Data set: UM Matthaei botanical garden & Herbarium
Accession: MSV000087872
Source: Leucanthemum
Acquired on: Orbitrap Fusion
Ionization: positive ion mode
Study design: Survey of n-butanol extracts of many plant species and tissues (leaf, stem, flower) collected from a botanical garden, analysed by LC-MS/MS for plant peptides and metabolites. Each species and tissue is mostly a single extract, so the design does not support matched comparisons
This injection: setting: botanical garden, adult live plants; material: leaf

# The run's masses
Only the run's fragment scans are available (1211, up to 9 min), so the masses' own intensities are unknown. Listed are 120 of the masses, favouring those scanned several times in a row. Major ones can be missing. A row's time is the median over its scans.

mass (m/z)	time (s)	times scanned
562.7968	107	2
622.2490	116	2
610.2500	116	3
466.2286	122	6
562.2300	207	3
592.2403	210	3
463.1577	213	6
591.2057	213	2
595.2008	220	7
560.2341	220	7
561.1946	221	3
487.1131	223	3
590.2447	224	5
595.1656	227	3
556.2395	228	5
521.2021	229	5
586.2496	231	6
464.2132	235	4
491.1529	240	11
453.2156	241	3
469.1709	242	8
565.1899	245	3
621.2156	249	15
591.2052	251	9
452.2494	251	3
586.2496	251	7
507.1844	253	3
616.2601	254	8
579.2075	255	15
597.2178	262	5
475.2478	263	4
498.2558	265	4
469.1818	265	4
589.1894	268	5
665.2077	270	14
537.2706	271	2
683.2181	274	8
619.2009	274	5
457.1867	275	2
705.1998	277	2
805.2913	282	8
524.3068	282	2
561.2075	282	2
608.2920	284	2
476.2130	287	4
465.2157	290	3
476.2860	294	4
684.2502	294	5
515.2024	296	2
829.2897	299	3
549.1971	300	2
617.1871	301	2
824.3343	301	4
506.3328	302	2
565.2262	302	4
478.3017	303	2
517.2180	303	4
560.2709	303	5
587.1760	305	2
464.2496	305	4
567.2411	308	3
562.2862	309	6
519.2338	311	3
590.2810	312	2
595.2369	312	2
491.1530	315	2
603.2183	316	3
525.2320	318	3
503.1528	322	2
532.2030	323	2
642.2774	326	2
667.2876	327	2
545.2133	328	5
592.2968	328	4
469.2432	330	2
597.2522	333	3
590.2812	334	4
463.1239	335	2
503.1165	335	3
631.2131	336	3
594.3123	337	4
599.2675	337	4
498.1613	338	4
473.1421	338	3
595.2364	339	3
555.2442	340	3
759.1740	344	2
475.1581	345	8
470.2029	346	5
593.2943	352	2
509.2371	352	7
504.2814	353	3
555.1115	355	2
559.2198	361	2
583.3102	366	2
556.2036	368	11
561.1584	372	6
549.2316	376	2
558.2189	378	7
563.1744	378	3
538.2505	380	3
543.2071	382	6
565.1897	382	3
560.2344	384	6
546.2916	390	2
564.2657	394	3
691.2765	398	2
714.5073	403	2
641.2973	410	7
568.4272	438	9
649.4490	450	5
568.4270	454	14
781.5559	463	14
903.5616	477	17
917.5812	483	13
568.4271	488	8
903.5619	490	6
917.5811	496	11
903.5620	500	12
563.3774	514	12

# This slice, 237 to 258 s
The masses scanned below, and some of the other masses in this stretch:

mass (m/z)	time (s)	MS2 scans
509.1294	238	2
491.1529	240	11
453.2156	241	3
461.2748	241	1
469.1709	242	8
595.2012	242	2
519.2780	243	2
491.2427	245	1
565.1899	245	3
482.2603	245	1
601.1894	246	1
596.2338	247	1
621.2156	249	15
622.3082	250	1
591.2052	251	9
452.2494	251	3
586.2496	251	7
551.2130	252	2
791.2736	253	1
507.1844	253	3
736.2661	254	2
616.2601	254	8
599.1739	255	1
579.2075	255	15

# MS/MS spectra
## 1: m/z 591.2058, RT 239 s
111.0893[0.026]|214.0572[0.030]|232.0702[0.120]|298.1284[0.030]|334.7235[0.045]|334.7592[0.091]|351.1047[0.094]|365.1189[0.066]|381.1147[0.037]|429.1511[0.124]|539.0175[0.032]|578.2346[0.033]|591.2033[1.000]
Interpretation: [M+Na]+ of C27H36O13; a weak lead is Citrusin B, COc1cc(C(O)C(CO)Oc2c(OC)cc(C=CCO)cc2OC)ccc1OC1OC(CO)C(O)C(O)C1O or something close to it. This scan alone may not settle the call. (p = 0.50).
Peak assignments: 232.0702 C11H13NaO4+• | 351.1047 C15H20NaO8+ | 381.1147 C16H22NaO9+ | 429.1511 C21H26NaO8+ | 591.2033 C27H36NaO13+ precursor
Chance of each structure for C27H36O13 [M+Na]+: Citrusin B, COc1cc(C(O)C(CO)Oc2c(OC)cc(C=CCO)cc2OC)ccc1OC1OC(CO)C(O)C(O)C1O 33% | Guaiacylglycerol beta-sinapyl ether 7-O-glucoside, COc1cc(C(OC2OC(CO)C(O)C(O)C2O)C(CO)Oc2c(OC)cc(C=CCO)cc2OC)ccc1O 3% | something else 64%

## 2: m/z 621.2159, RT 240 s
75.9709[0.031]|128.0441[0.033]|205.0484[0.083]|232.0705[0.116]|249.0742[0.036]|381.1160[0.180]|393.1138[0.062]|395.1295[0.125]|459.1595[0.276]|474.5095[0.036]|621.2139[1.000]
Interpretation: Ion formula C28H38NaO14+; adduct and structure open. This scan alone may not settle the call.

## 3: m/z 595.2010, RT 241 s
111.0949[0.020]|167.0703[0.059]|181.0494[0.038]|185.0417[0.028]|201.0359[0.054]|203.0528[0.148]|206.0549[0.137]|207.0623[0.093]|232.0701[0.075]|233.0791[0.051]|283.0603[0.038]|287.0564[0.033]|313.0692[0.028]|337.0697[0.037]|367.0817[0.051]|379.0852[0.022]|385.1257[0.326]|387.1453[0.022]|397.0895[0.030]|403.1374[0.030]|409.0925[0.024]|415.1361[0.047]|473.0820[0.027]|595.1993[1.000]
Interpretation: Ion formula C28H35O14+; adduct and structure open. This scan alone may not settle the call.

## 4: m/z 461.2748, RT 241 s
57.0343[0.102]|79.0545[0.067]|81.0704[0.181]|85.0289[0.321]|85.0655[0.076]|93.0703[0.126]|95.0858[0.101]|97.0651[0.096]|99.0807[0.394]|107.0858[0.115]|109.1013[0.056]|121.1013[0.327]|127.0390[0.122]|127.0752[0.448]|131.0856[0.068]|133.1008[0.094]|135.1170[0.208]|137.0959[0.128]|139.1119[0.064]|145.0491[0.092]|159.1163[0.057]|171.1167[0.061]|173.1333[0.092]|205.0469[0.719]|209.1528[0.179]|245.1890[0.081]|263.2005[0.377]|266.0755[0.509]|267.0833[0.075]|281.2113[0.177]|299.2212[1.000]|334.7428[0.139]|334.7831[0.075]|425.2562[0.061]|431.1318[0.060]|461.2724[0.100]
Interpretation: Ion formula probably C23H41O9+. (p = 0.62).
Peak assignments: 57.0343 C3H5O+ | 79.0545 C6H7+ | 81.0704 C6H9+ | 85.0289 C4H5O2+ | 85.0655 C5H9O+ | 93.0703 C7H9+ | 95.0858 C7H11+ | 97.0651 C6H9O+ | 99.0807 C6H11O+ | 107.0858 C8H11+ | 109.1013 C8H13+ | 121.1013 C9H13+ | 127.0390 C6H7O3+ | 127.0752 C7H11O2+ | 131.0856 C10H11+ | 133.1008 C10H13+ | 135.1170 C10H15+ | 137.0959 C9H13O+ | 139.1119 C9H15O+ | 145.0491 C6H9O4+ | 159.1163 C12H15+ | 171.1167 C13H15+ | 173.1333 C13H17+ | 209.1528 C13H21O2+ | 245.1890 C17H25O+ | 263.2005 C17H27O2+ | 281.2113 C17H29O3+ | 299.2212 C17H31O4+ | 461.2724 C23H41O9+ precursor

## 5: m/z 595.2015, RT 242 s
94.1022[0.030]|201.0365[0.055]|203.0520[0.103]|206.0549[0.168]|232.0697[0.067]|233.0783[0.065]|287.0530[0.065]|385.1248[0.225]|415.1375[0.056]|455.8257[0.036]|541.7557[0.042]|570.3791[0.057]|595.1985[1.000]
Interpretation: Neutral losses: C6H12O6 to 415.1375. Tentative formulas, best first: C26H36NaO14+, score 0.19.

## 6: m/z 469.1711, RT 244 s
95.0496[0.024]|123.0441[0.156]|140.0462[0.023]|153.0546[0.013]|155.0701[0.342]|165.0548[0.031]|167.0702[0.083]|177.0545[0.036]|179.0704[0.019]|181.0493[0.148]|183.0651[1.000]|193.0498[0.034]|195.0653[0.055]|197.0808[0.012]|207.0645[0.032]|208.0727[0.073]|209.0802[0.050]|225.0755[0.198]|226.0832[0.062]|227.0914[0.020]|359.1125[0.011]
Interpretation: Ion formula C22H29O11+; adduct and structure open. (p = 0.98).
Peak assignments: 123.0441 C7H7O2+ | 155.0701 C8H11O3+ | 167.0702 C9H11O3+ | 181.0493 C9H9O4+ | 183.0651 C9H11O4+ | 195.0653 C10H11O4+ | 209.0802 C11H13O4+ | 225.0755 C11H13O5+

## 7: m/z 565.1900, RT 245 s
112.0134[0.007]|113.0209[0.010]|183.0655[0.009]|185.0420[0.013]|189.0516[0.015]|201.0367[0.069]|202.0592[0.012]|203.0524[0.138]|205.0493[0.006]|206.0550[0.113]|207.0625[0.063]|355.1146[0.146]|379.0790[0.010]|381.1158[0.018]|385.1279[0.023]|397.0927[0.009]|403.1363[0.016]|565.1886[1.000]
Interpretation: Ion C25H34NaO13+, likely [M+Na]+ of C25H34O13; structure open. (p = 0.98).
Peak assignments: 113.0209 C3H6NaO3+ | 183.0655 C9H11O4+ | 185.0420 C6H10NaO5+ | 189.0516 C9H10NaO3+ | 201.0367 C6H10NaO6+ | 203.0524 C6H12NaO6+ | 205.0493 C11H9O4+ | 206.0550 C9H11NaO4+• | 207.0625 C9H12NaO4+ | 355.1146 C18H20NaO6+ | 381.1158 C16H22NaO9+ | 385.1279 C19H22NaO7+ | 403.1363 C19H24NaO8+ | 565.1886 C25H34NaO13+ precursor
Chance of each structure for C25H34O13 [M+Na]+: COc1cc(C(OC2OC(CO)C(O)C(O)C2O)C(CO)Oc2c(OC)cc(CO)cc2OC)ccc1O (in silico) 20% | something else 80%

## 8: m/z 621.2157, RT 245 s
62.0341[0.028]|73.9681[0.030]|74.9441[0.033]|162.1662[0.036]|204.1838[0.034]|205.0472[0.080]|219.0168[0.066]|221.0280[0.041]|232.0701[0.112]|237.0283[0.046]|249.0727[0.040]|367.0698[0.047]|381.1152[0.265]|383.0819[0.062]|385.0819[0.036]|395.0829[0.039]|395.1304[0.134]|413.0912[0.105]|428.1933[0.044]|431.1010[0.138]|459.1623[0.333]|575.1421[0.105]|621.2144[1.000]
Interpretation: [M+Na]+ of C28H38O14; a weak lead is COc1cc(C=CCO)cc(OC)c1OC(CO)C(O)c1cc(OC)c(OC2OC(CO)C(O)C(O)C2O)c(OC)c1 or something close to it. (p = 0.51).
Peak assignments: 205.0472 C9H10NaO4+ | 221.0280 C5H10NaO8+ | 232.0701 C11H13NaO4+• | 249.0727 C11H14NaO5+ | 381.1152 C16H22NaO9+ | 395.0829 C14H19O13+ | 395.1304 C17H24NaO9+ | 459.1623 C22H28NaO9+ | 621.2144 C28H38NaO14+ precursor
Chance of each structure for C28H38O14 [M+Na]+: COc1cc(C=CCO)cc(OC)c1OC(CO)C(O)c1cc(OC)c(OC2OC(CO)C(O)C(O)C2O)c(OC)c1 16% | COc1cc(C(O)C(COC2OC(CO)C(O)C(O)C2O)Oc2c(OC)cc(C=CCO)cc2OC)cc(OC)c1O 7% | COc1cc(OC(CO)C(O)c2cc(OC)c(OC3OC(CO)C(O)C(O)C3O)c(OC)c2)c(OC)cc1C=CCO 4% | something else 73%

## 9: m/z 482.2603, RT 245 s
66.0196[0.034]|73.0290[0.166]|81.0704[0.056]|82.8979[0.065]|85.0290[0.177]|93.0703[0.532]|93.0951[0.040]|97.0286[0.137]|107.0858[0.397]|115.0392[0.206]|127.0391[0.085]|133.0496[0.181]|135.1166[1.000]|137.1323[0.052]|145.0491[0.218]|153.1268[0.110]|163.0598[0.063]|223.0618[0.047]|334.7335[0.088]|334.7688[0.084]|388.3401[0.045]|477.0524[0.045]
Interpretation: Ion C21H40NO11+, likely [M+NH4]+ of C21H36O11; structure open. (p = 0.97). Class: Prenol lipids.
Peak assignments: 73.0290 C3H5O2+ | 81.0704 C6H9+ | 85.0290 C4H5O2+ | 93.0703 C7H9+ | 97.0286 C5H5O2+ | 107.0858 C8H11+ | 115.0392 C5H7O3+ | 127.0391 C6H7O3+ | 133.0496 C5H9O4+ | 135.1166 C10H15+ | 137.1323 C10H17+ | 145.0491 C6H9O4+ | 153.1268 C10H17O+ | 163.0598 C6H11O5+

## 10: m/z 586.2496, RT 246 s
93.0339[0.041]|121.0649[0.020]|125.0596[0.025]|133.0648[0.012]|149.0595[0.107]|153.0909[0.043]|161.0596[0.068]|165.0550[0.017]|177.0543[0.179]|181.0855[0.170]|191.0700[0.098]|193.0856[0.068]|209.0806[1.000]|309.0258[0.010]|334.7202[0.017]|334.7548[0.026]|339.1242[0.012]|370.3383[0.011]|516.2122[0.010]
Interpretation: Elutes with scan 1, and together they fit one molecule, C27H36O13, as [M+Na]+ there and [M+NH4]+ here. [M+NH4]+ of C27H36O13; a weak lead is Citrusin B, COc1cc(C(O)C(CO)Oc2c(OC)cc(C=CCO)cc2OC)ccc1OC1OC(CO)C(O)C(O)C1O or something close to it. (p = 0.52).
Peak assignments: 93.0339 C6H5O+ | 149.0595 C9H9O2+ | 153.0909 C9H13O2+ | 161.0596 C10H9O2+ | 177.0543 C10H9O3+ | 181.0855 C10H13O3+ | 191.0700 C11H11O3+ | 193.0856 C11H13O3+ | 209.0806 C11H13O4+
Chance of each structure for C27H36O13 [M+NH4]+: Citrusin B, COc1cc(C(O)C(CO)Oc2c(OC)cc(C=CCO)cc2OC)ccc1OC1OC(CO)C(O)C(O)C1O 30% | Guaiacylglycerol beta-sinapyl ether 7-O-glucoside, COc1cc(C(OC2OC(CO)C(O)C(O)C2O)C(CO)Oc2c(OC)cc(C=CCO)cc2OC)ccc1O 11% | COc1cc(C(O)C(CO)Oc2c(OC)cc(C=CCOC3OC(CO)C(O)C(O)C3O)cc2OC)ccc1O 3% | something else 56%

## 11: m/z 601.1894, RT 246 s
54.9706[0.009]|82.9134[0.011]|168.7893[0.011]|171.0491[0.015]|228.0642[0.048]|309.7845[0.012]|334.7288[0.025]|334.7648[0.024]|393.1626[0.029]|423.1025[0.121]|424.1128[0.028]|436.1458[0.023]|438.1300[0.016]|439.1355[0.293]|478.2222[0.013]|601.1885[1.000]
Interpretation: Ion formula probably C28H34NaO13+. (p = 0.81).
Peak assignments: 228.0642 C10H12O6+• | 439.1355 C22H24NaO8+ | 601.1885 C28H34NaO13+ precursor

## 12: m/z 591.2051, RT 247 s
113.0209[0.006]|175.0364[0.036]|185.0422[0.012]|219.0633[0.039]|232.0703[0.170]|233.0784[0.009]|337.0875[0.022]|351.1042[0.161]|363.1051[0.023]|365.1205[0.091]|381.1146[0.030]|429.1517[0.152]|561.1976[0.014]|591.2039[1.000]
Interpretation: [M+Na]+ of C27H36O13; a weak lead is Citrusin B, COc1cc(C(O)C(CO)Oc2c(OC)cc(C=CCO)cc2OC)ccc1OC1OC(CO)C(O)C(O)C1O or something close to it. (p = 0.61).
Peak assignments: 175.0364 C8H8NaO3+ | 185.0422 C6H10NaO5+ | 219.0633 C10H12NaO4+ | 232.0703 C11H13NaO4+• | 233.0784 C11H14NaO4+ | 351.1042 C15H20NaO8+ | 363.1051 C16H20NaO8+ | 365.1205 C16H22NaO8+ | 381.1146 C16H22NaO9+ | 429.1517 C21H26NaO8+ | 561.1976 C26H34NaO12+ loss of CH2O | 591.2039 C27H36NaO13+ precursor

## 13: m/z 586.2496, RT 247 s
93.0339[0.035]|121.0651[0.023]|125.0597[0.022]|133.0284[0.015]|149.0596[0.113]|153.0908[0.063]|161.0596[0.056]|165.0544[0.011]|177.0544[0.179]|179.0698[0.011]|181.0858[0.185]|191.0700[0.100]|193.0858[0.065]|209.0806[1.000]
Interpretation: Comes out with scan 1, and together they fit one molecule, C27H36O13, as [M+Na]+ there and [M+NH4]+ here. [M+NH4]+ of C27H36O13; a weak lead is Citrusin B, COc1cc(C(O)C(CO)Oc2c(OC)cc(C=CCO)cc2OC)ccc1OC1OC(CO)C(O)C(O)C1O or something close to it. (p = 0.52).
Peak assignments: 149.0596 C9H9O2+ | 153.0908 C9H13O2+ | 161.0596 C10H9O2+ | 177.0544 C10H9O3+ | 181.0858 C10H13O3+ | 191.0700 C11H11O3+ | 193.0858 C11H13O3+ | 209.0806 C11H13O4+
Chance of each structure for C27H36O13 [M+NH4]+: Citrusin B, COc1cc(C(O)C(CO)Oc2c(OC)cc(C=CCO)cc2OC)ccc1OC1OC(CO)C(O)C(O)C1O 30% | Guaiacylglycerol beta-sinapyl ether 7-O-glucoside, COc1cc(C(OC2OC(CO)C(O)C(O)C2O)C(CO)Oc2c(OC)cc(C=CCO)cc2OC)ccc1O 11% | COc1cc(C(O)C(CO)Oc2c(OC)cc(C=CCOC3OC(CO)C(O)C(O)C3O)cc2OC)ccc1O 3% | something else 56%

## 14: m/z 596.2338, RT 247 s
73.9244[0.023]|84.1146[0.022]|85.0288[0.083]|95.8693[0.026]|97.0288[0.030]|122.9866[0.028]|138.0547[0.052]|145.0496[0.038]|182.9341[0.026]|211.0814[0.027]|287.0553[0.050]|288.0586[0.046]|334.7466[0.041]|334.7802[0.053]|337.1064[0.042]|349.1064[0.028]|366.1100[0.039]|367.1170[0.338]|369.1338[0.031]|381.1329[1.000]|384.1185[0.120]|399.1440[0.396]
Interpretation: Ion C28H38NO13+, likely [M+NH4]+ of C28H34O13; structure open. Much of the strong signal is not assigned to this ion.

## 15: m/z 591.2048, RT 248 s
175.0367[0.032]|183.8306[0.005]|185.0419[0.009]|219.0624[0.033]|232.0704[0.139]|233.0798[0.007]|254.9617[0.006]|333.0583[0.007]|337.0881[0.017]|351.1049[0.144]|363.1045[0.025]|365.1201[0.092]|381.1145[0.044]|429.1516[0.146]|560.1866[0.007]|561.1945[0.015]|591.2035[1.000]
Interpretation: [M+Na]+ of C27H36O13; a weak lead is Citrusin B, COc1cc(C(O)C(CO)Oc2c(OC)cc(C=CCO)cc2OC)ccc1OC1OC(CO)C(O)C(O)C1O or something close to it. (p = 0.61).
Peak assignments: 175.0367 C8H8NaO3+ | 185.0419 C6H10NaO5+ | 219.0624 C10H12NaO4+ | 232.0704 C11H13NaO4+• | 333.0583 C14H14NaO8+ | 337.0881 C14H18NaO8+ | 351.1049 C15H20NaO8+ | 363.1045 C16H20NaO8+ | 365.1201 C16H22NaO8+ | 381.1145 C16H22NaO9+ | 429.1516 C21H26NaO8+ | 561.1945 C26H34NaO12+ loss of CH2O | 591.2035 C27H36NaO13+ precursor

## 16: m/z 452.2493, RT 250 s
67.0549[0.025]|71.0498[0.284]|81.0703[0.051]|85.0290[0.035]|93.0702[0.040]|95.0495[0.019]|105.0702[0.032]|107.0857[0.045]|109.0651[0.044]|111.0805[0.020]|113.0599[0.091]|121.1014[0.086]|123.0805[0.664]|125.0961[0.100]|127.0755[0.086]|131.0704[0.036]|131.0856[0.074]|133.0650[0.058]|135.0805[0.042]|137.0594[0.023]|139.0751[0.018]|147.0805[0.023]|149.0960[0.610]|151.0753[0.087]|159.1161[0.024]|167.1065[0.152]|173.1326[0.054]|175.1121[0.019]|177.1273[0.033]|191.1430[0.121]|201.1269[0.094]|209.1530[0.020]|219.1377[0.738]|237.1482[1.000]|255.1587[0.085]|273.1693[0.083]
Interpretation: Ion C20H38NO10+, likely [M+NH4]+ of C20H34O10; structure open. (p = 0.99).
Peak assignments: 71.0498 C4H7O+ | 81.0703 C6H9+ | 107.0857 C8H11+ | 109.0651 C7H9O+ | 113.0599 C6H9O2+ | 121.1014 C9H13+ | 123.0805 C8H11O+ | 125.0961 C8H13O+ | 127.0755 C7H11O2+ | 131.0856 C10H11+ | 133.0650 C9H9O+ | 135.0805 C9H11O+ | 149.0960 C10H13O+ | 151.0753 C9H11O2+ | 167.1065 C10H15O2+ | 173.1326 C13H17+ | 191.1430 C13H19O+ | 201.1269 C14H17O+ | 219.1377 C14H19O2+ | 237.1482 C14H21O3+ | 255.1587 C14H23O4+ | 273.1693 C14H25O5+

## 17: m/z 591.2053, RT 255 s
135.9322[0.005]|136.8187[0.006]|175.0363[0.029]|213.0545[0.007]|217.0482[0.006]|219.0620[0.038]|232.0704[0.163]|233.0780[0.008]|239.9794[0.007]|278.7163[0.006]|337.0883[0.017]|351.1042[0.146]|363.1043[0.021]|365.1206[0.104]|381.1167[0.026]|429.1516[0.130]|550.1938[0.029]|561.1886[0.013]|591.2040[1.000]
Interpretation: [M+Na]+ of C27H36O13; a weak lead is Citrusin B, COc1cc(C(O)C(CO)Oc2c(OC)cc(C=CCO)cc2OC)ccc1OC1OC(CO)C(O)C(O)C1O or something close to it. (p = 0.61). Class: Lignan glycosides.
Peak assignments: 175.0363 C8H8NaO3+ | 213.0545 C13H9O3+ | 219.0620 C10H12NaO4+ | 232.0704 C11H13NaO4+• | 233.0780 C11H14NaO4+ | 337.0883 C14H18NaO8+ | 351.1042 C15H20NaO8+ | 363.1043 C16H20NaO8+ | 365.1206 C16H22NaO8+ | 429.1516 C21H26NaO8+ | 591.2040 C27H36NaO13+ precursor

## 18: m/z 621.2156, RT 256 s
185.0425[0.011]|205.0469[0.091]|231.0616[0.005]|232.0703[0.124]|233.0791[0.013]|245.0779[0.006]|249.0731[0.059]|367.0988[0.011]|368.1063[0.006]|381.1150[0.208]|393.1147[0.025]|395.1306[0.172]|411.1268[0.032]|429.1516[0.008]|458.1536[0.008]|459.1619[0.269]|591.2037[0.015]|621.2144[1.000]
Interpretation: Ion C28H38NaO14+, likely [M+Na]+ of C28H38O14; structure open. (p = 0.99). Class: Lignan glycosides.
Peak assignments: 205.0469 C9H10NaO4+ | 232.0703 C11H13NaO4+• | 233.0791 C11H14NaO4+ | 249.0731 C11H14NaO5+ | 367.0988 C15H20NaO9+ | 381.1150 C16H22NaO9+ | 393.1147 C17H22NaO9+ | 395.1306 C17H24NaO9+ | 411.1268 C17H24NaO10+ | 459.1619 C22H28NaO9+ | 591.2037 C27H36NaO13+ loss of CH2O | 621.2144 C28H38NaO14+ precursor
Chance of each structure for C28H38O14 [M+Na]+: COc1cc(C=CCO)cc(OC)c1OC(CO)C(O)c1cc(OC)c(OC2OC(CO)C(O)C(O)C2O)c(OC)c1 44% | COc1cc(C(O)C(COC2OC(CO)C(O)C(O)C2O)Oc2c(OC)cc(CC=CO)cc2OC)cc(OC)c1O 4% | COc1cc(OC(CO)C(O)c2cc(OC)c(OC3OC(CO)C(O)C(O)C3O)c(OC)c2)c(OC)cc1C=CCO 4% | something else 48%

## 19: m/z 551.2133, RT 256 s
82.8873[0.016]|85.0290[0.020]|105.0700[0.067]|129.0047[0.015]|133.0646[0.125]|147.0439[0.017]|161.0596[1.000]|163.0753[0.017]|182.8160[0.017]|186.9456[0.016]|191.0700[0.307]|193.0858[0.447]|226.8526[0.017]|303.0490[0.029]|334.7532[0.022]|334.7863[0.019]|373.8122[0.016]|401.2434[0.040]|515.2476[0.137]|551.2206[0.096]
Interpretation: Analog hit: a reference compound | COc1ccc(C(OC2OC(CO)C(O)C(O)C2O)C(CO)Oc2ccc(C=CCO)cc2OC)cc1O | [M+H-H2O]+ | delta +30.0106 | +CH2O. 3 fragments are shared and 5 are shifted. Ion formula C27H35O12+. The formula is firmer than the structure.
Peak assignments: 85.0290 C4H5O2+ | 105.0700 C8H9+ | 133.0646 C9H9O+ | 147.0439 C9H7O2+ | 161.0596 C10H9O2+ | 163.0753 C10H11O2+ | 191.0700 C11H11O3+ | 193.0858 C11H13O3+

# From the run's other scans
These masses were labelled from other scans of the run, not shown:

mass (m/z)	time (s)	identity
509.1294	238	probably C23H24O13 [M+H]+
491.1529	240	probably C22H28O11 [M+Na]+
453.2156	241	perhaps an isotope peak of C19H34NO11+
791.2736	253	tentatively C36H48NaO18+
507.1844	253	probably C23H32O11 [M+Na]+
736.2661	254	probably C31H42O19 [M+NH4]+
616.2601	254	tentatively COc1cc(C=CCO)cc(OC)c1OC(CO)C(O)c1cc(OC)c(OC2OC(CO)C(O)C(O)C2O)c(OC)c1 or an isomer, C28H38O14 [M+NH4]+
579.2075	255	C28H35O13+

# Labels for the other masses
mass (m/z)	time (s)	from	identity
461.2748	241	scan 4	tentatively C23H41O9+
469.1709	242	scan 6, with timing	probably [M+H]+ of the molecule that gives 491.1529 (C22H28O11)
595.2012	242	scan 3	probably C28H35O14+
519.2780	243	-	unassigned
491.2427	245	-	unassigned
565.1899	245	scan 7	probably C25H34O13 [M+Na]+
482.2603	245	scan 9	probably C21H36O11 [M+NH4]+
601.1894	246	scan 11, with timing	probably [M+Na]+ of the molecule that gives 596.2338 (C28H34O13)
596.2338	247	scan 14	probably C28H34O13 [M+NH4]+ (the spectrum may be mixed)
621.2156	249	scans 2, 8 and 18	tentatively COc1cc(C=CCO)cc(OC)c1OC(CO)C(O)c1cc(OC)c(OC2OC(CO)C(O)C(O)C2O)c(OC)c1 or an isomer, C28H38O14 [M+Na]+
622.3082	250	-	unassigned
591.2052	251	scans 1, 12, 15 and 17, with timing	probably [M+Na]+ of the molecule that gives 586.2496 (tentatively Citrusin B or an isomer)
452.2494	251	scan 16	probably C20H34O10 [M+NH4]+
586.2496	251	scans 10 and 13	tentatively Citrusin B or an isomer, C27H36O13 [M+NH4]+
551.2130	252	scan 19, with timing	probably [M+H-H2O]+ of the molecule that gives 586.2496 (tentatively Citrusin B or an isomer)
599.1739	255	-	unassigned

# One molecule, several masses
- At 240 s, 2 masses probably come from one molecule, C22H28O11: 491.1529 [M+Na]+ and 469.1709 [M+H]+.
- At 247 s, 2 masses probably come from one molecule, C28H34O13: 596.2338 [M+NH4]+ and 601.1894 [M+Na]+.
- At 251 s, 3 masses probably come from one molecule, tentatively Citrusin B or an isomer (C27H36O13): 586.2496 [M+NH4]+, 591.2052 [M+Na]+ and 551.2130 [M+H-H2O]+.